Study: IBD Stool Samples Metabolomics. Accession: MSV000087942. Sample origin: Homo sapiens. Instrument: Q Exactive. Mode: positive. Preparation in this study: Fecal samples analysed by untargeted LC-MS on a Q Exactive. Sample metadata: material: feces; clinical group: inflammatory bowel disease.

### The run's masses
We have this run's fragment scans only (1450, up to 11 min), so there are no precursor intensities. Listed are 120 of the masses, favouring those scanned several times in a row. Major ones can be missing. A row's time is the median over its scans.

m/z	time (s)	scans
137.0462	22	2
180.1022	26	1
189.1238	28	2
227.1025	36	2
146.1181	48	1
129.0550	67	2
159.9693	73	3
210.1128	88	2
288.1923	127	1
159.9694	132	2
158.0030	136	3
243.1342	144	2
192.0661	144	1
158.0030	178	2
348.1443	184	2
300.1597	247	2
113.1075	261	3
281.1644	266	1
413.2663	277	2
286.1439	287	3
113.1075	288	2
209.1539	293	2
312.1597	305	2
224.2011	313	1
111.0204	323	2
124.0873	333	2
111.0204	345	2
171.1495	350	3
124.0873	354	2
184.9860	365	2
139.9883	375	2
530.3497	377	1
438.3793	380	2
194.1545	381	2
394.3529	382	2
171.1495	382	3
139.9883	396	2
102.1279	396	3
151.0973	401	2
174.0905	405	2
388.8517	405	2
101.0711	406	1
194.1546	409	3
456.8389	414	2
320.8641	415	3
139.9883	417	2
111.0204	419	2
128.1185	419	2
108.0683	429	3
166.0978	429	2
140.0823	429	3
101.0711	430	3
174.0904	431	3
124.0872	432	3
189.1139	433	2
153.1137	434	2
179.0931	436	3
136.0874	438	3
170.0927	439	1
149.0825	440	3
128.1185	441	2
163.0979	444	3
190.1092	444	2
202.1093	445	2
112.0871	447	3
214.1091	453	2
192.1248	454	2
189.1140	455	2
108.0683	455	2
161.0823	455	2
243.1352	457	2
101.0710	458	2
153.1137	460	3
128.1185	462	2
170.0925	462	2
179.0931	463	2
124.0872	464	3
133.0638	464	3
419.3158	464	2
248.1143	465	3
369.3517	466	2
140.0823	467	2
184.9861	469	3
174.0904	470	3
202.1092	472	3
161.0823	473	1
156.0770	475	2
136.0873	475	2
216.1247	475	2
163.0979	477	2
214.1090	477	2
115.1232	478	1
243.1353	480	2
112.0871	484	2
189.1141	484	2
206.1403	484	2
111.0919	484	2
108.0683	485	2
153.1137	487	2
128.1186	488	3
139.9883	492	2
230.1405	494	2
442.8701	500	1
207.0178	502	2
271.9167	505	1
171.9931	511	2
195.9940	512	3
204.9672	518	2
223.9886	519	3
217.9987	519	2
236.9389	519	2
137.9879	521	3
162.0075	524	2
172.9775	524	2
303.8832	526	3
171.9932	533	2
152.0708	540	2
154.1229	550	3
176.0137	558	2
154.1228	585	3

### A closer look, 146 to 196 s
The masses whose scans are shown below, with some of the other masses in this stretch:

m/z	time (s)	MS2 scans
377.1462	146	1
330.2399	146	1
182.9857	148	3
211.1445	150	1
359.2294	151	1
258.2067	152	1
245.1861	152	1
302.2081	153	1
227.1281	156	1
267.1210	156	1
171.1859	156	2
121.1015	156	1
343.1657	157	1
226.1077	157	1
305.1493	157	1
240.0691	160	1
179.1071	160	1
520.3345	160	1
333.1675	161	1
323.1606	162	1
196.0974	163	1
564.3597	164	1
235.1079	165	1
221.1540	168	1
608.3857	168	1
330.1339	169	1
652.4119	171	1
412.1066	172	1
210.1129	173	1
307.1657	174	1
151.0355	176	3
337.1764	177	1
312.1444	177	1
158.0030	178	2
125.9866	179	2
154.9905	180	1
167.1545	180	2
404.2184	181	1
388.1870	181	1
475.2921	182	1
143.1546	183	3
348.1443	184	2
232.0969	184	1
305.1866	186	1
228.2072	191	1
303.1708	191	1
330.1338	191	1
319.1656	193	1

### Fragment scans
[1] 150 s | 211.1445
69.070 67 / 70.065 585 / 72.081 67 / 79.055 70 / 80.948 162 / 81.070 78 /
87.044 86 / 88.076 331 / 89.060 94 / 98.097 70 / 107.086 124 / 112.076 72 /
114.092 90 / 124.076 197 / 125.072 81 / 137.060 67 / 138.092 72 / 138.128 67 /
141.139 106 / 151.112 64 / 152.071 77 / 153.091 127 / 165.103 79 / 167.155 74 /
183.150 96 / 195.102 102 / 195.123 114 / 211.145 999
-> Best ion formula, uncertain: C11H19N2O2+. Confidence 0.84.
Peaks:
- m/z 69.070 C5H9+ (C6H10N2O2 lost)
- m/z 70.065 C4H8N+ (C7H11NO2 lost)
- m/z 72.081 C4H10N+ (C7H9NO2 lost)
- m/z 79.055 C6H7+ (C5H12N2O2 lost)
- m/z 81.070 C6H9+ (C5H10N2O2 lost)
- m/z 87.044 C4H7O2+ (C7H12N2 lost)
- m/z 88.076 C4H10NO+ (C7H9NO lost)
- m/z 98.097 C6H12N+ (C5H7NO2 lost)
- m/z 107.086 C8H11+ (C3H8N2O2 lost)
- m/z 112.076 C6H10NO+ (C5H9NO lost)
- m/z 114.092 C6H12NO+ (C5H7NO lost)
- m/z 124.076 C7H10NO+ (C4H9NO lost)
- m/z 125.072 C6H9N2O+ (C5H10O lost)
- m/z 137.060 C8H9O2+ (C3H10N2 lost)
- m/z 138.092 C8H12NO+ (C3H7NO lost)
- m/z 138.128 C9H16N+ (C2H3NO2 lost)
- m/z 141.139 C8H17N2+ (C3H2O2 lost)
- m/z 151.112 C10H15O+ (CH4N2O lost)
- m/z 152.071 C8H10NO2+ (C3H9N lost)
- m/z 153.091 C9H13O2+ (C2H6N2 lost)
- m/z 165.103 C9H13N2O+ (C2H6O lost)
- m/z 167.155 C10H19N2+ (CO2 lost)
- m/z 183.150 C10H19N2O+ (CO lost)
- m/z 211.145 C11H19N2O2+ (precursor)

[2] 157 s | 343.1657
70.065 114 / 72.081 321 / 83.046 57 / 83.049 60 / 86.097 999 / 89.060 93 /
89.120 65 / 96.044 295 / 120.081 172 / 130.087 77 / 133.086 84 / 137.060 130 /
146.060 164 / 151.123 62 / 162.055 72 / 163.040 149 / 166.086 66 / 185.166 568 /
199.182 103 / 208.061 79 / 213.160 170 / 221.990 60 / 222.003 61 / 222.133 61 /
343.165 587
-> Best ion formula, uncertain: C19H23N2O4+. This ion alone may not settle the call. Confidence 0.67.
Peaks:
- m/z 70.065 C4H8N+
- m/z 72.081 C4H10N+
- m/z 83.049 C5H7O+
- m/z 86.097 C5H12N+
- m/z 96.044 C5H6NO+
- m/z 120.081 C8H10N+
- m/z 130.087 C6H12NO2+
- m/z 137.060 C8H9O2+
- m/z 146.060 C9H8NO+ (C10H15NO3 lost)
- m/z 151.123 C9H15N2+ (C10H8O4 lost)
- m/z 162.055 C9H8NO2+ (C10H15NO2 lost)
- m/z 163.040 C9H7O3+ (C10H16N2O lost)
- m/z 166.086 C9H12NO2+ (C10H11NO2 lost)
- m/z 208.061 C10H10NO4+ (C9H13N lost)
- m/z 343.165 C19H23N2O4+ (precursor)

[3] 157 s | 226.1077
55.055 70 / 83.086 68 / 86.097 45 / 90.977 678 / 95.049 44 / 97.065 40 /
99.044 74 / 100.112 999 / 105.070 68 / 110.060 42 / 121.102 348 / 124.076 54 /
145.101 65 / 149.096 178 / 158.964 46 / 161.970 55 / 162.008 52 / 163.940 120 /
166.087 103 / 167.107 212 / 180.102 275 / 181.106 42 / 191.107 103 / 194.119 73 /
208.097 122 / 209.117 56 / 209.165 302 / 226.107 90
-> C11H16NO4+; most likely C11H15NO4 as [M+H]+. No structure assigned.

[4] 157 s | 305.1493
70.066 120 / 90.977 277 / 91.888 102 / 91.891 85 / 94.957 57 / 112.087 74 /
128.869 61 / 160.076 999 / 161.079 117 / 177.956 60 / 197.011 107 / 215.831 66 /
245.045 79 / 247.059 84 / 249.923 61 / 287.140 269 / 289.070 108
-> Best ion formula, uncertain: C16H21N2O4+. Confidence 0.63.
Peaks:
- m/z 70.066 C4H8N+
- m/z 160.076 C10H10NO+ (C6H11NO3 lost)
- m/z 287.140 C16H19N2O3+ (H2O lost)

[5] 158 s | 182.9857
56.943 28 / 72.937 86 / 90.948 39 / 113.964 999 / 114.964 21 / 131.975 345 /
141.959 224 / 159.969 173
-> Likely inorganic or metal-containing ion. Confidence 0.80.

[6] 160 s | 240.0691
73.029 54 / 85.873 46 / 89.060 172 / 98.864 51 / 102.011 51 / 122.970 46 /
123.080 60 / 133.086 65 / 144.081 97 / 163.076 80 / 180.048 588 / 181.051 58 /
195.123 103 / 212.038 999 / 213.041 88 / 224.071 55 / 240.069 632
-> Best ion formula, uncertain: C11H14NO3S+. The call may need more than this one scan. Confidence 0.69.
Peaks:
- m/z 73.029 C3H5O2+ (C8H9NOS lost)
- m/z 123.080 C8H11O+ (C3H3NO2S lost)
- m/z 144.081 C10H10N+ (CH4O3S lost)
- m/z 163.076 C10H11O2+ (CH3NOS lost)
- m/z 180.048 C9H10NOS+ (C2H4O2 lost)
- m/z 212.038 C9H10NO3S+ (C2H4 lost)
- m/z 240.069 C11H14NO3S+ (precursor)

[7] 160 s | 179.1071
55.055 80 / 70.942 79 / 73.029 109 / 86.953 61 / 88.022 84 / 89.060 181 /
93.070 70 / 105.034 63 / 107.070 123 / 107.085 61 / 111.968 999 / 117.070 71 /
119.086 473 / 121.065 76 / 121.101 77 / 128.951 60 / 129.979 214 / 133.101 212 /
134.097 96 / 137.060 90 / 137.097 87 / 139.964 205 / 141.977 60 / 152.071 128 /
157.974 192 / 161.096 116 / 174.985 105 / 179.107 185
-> C11H15O2+; most likely C11H14O2 as [M+H]+. No structure assigned.

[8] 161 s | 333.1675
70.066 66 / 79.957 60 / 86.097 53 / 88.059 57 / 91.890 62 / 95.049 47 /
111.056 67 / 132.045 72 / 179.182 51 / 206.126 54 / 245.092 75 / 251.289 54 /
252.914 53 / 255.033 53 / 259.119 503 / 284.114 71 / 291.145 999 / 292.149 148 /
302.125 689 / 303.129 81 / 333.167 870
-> Best ion formula, uncertain: C15H21N6O3+. This scan alone may not settle the call. Confidence 0.69.
Peaks:
- m/z 70.066 C4H8N+
- m/z 86.097 C5H12N+
- m/z 95.049 C6H7O+
- m/z 111.056 C5H7N2O+
- m/z 132.045 C8H6NO+
- m/z 206.126 C6H16N5O3+ (C9H5N lost)
- m/z 245.092 C13H13N2O3+ (C2H8N4 lost)
- m/z 259.119 C13H15N4O2+ (C2H6N2O lost)
- m/z 284.114 C14H14N5O2+
- m/z 291.145 C14H19N4O3+ (CH2N2 lost)
- m/z 302.125 C14H16N5O3+ (CH5N lost)
- m/z 333.167 C15H21N6O3+ (precursor)

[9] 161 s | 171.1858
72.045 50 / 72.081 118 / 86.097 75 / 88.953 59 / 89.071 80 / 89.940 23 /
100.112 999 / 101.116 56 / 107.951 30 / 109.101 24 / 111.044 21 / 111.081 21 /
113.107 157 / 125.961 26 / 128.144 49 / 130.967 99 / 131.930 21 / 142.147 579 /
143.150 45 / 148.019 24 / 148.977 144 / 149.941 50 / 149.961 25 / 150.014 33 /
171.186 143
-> C10H23N2+; most likely C10H22N2 as [M+H]+. No structure assigned. Confidence 0.89.
Peaks:
- m/z 72.081 C4H10N+ (C6H13N lost)
- m/z 86.097 C5H12N+ (C5H11N lost)
- m/z 100.112 C6H14N+ (C4H9N lost)
- m/z 113.107 C6H13N2+ (C4H10 lost)
- m/z 128.144 C8H18N+ (C2H5N lost)
- m/z 171.186 C10H23N2+ (precursor)
Ranked candidates for C10H22N2 [M+H]+:
- N,N,N',N'-tetraethylethene-1,2-diamine, CCN(C=CN(CC)CC)CC (0.17)
- not listed (0.83)

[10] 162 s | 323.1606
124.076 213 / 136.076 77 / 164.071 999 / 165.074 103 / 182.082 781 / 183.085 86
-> Best ion formula, uncertain: C16H23N2O5+. Confidence 0.51.
Peaks:
- m/z 124.076 C7H10NO+ (C9H13NO4 lost)
- m/z 136.076 C8H10NO+ (C8H13NO4 lost)
- m/z 164.071 C9H10NO2+ (C7H13NO3 lost)
- m/z 182.082 C9H12NO3+ (C7H11NO2 lost)

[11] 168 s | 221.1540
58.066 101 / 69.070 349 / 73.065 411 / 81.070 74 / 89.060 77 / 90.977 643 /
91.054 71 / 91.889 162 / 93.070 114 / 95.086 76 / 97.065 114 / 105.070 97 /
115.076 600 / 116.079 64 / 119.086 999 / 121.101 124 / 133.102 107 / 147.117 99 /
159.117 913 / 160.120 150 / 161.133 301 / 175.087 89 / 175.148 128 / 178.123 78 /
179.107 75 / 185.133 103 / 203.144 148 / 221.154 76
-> C14H21O2+; most likely C14H20O2 as [M+H]+. No structure assigned. Confidence 0.87.
Peaks:
- m/z 69.070 C5H9+ (C9H12O2 lost)
- m/z 73.065 C4H9O+ (C10H12O lost)
- m/z 81.070 C6H9+ (C8H12O2 lost)
- m/z 91.054 C7H7+ (C7H14O2 lost)
- m/z 93.070 C7H9+ (C7H12O2 lost)
- m/z 95.086 C7H11+ (C7H10O2 lost)
- m/z 97.065 C6H9O+ (C8H12O lost)
- m/z 105.070 C8H9+ (C6H12O2 lost)
- m/z 115.076 C6H11O2+ (C8H10 lost)
- m/z 119.086 C9H11+ (C5H10O2 lost)
- m/z 121.101 C9H13+ (C5H8O2 lost)
- m/z 133.102 C10H13+ (C4H8O2 lost)
- m/z 147.117 C11H15+ (C3H6O2 lost)
- m/z 159.117 C12H15+ (C2H6O2 lost)
- m/z 161.133 C12H17+ (C2H4O2 lost)
- m/z 175.148 C13H19+ (CH2O2 lost)
- m/z 179.107 C11H15O2+ (C3H6 lost)
- m/z 185.133 C14H17+ (2 H2O lost)
- m/z 203.144 C14H19O+ (H2O lost)
- m/z 221.154 C14H21O2+ (precursor)

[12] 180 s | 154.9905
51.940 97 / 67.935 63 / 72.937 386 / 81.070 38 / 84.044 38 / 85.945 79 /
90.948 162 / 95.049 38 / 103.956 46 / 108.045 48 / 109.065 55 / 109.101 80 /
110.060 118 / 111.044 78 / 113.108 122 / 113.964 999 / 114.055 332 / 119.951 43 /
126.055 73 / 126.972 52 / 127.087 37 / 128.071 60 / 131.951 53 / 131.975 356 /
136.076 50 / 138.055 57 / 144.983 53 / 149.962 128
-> Reads as iron adduct ion (FeC4H7N2O+). Confidence 0.97.

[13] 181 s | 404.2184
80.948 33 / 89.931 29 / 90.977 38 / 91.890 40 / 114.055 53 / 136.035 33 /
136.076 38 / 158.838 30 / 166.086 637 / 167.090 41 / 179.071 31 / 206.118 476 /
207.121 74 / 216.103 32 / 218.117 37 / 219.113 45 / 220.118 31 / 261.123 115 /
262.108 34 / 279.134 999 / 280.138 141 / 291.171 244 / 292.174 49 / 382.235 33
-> Ranked ion formulas (unconfirmed): C21H30N3O5+ 0.54. Top candidate: [M+H]+ of C21H29N3O5. If C21H30N3O5+: fragment formulas: 291.171 C16H23N2O3+, 279.134 C14H19N2O4+, 261.123 C14H17N2O3+, 219.113 C12H15N2O2+, 206.118 C12H16NO2+, 166.086 C9H12NO2+, 114.055 C5H8NO2+.

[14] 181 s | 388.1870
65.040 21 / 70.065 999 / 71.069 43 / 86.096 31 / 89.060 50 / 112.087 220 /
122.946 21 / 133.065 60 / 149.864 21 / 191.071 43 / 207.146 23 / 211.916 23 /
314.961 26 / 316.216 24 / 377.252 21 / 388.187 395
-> Ranked ion formulas (unconfirmed): C20H26N3O5+ 0.71. Top candidate: [M+H]+ of C20H25N3O5. If C20H26N3O5+: assigned ions: 191.071 C11H11O3+, 133.065 C9H9O+, 112.087 C5H10N3+, 70.065 C4H8N+.

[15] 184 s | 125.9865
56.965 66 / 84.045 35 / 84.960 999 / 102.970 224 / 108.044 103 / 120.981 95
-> Reads as calcium adduct ion (CaC3H4NO2+). Confidence 0.65.

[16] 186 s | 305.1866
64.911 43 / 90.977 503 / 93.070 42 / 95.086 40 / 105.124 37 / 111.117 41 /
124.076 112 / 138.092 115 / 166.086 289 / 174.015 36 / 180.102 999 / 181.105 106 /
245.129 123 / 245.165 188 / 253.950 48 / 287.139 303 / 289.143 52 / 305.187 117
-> Best ion formula, uncertain: C17H25N2O3+. Confidence 0.61.
Peaks:
- m/z 93.070 C7H9+
- m/z 95.086 C7H11+
- m/z 111.117 C8H15+ (C9H10N2O3 lost)
- m/z 124.076 C7H10NO+ (C10H15NO2 lost)
- m/z 138.092 C8H12NO+ (C9H13NO2 lost)
- m/z 166.086 C9H12NO2+ (C8H13NO lost)
- m/z 180.102 C10H14NO2+ (C7H11NO lost)
- m/z 245.129 C14H17N2O2+ (C3H8O lost)
- m/z 245.165 C15H21N2O+ (C2H4O2 lost)
- m/z 305.187 C17H25N2O3+ (precursor)

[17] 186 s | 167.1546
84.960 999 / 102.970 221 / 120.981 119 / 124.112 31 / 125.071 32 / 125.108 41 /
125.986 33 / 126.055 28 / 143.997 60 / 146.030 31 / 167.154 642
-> Best ion formula, uncertain: C10H19N2+. The call may need more than this one scan. Much of the strong signal is not assigned to this ion.

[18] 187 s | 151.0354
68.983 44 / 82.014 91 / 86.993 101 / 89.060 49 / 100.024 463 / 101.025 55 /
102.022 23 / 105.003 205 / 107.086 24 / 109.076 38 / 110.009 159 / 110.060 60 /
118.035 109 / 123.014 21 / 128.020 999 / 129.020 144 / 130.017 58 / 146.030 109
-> Reads as magnesium adduct ion (MgC5H7N2O2+). Confidence 0.79.

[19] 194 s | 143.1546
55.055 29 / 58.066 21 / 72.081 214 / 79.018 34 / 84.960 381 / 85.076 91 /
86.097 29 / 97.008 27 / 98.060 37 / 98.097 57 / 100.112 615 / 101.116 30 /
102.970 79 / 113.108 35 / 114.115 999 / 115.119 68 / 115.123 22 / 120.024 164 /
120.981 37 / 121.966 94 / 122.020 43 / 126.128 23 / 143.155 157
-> C8H19N2+; most likely C8H18N2 as [M+H]+. No structure assigned. Confidence 0.74.
Peaks:
- m/z 72.081 C4H10N+ (C4H9N lost)
- m/z 85.076 C4H9N2+ (C4H10 lost)
- m/z 98.097 C6H12N+ (C2H7N lost)
- m/z 100.112 C6H14N+ (C2H5N lost)
- m/z 143.155 C8H19N2+ (precursor)

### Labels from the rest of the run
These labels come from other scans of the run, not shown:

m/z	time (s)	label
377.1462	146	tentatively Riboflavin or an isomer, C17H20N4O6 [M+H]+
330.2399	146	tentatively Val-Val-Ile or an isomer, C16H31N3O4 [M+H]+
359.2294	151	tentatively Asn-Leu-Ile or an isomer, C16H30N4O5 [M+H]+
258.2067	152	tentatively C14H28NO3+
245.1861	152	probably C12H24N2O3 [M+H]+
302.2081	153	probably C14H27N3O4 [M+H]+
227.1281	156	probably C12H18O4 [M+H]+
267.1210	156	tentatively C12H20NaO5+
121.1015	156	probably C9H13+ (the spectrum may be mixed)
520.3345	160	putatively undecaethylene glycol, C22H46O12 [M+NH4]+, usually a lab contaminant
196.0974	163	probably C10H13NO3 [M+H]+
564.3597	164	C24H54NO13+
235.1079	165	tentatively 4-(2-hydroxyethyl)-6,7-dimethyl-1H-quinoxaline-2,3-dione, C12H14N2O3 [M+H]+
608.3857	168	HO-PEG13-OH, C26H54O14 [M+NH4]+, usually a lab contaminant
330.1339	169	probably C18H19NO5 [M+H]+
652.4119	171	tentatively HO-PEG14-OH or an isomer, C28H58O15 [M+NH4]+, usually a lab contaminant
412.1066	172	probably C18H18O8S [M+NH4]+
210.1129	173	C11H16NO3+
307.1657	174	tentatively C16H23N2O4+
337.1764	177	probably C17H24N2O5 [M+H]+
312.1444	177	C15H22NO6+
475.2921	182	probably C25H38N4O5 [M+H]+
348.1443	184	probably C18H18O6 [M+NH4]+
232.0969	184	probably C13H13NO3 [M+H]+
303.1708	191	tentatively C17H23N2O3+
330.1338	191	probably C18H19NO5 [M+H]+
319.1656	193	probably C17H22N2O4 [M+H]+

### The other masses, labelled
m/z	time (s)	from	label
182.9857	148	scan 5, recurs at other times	probably an inorganic or metal-containing ion (perhaps background, or a peak's tail)
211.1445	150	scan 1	tentatively C11H19N2O2+
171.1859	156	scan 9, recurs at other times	probably C10H22N2 [M+H]+ (perhaps background, or a peak's tail)
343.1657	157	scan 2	tentatively C19H23N2O4+
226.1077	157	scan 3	probably C11H15NO4 [M+H]+
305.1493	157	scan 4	tentatively C16H21N2O4+
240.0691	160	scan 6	tentatively C11H14NO3S+
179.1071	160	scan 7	probably C11H14O2 [M+H]+
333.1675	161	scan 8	tentatively C15H21N6O3+
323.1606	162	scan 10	tentatively C16H23N2O5+
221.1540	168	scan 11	probably C14H20O2 [M+H]+
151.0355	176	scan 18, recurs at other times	probably a magnesium adduct ion (perhaps background, or a peak's tail)
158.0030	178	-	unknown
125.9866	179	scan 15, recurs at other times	probably a calcium adduct ion (perhaps background, or a peak's tail)
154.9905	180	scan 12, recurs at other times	probably an iron adduct ion (perhaps background, or a peak's tail)
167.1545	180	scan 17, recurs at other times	tentatively C10H19N2+ (the spectrum may be mixed) (perhaps background, or a peak's tail)
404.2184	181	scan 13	unknown
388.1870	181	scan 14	unknown
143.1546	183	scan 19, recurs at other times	probably C8H18N2 [M+H]+ (perhaps background, or a peak's tail)
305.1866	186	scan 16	tentatively C17H25N2O3+
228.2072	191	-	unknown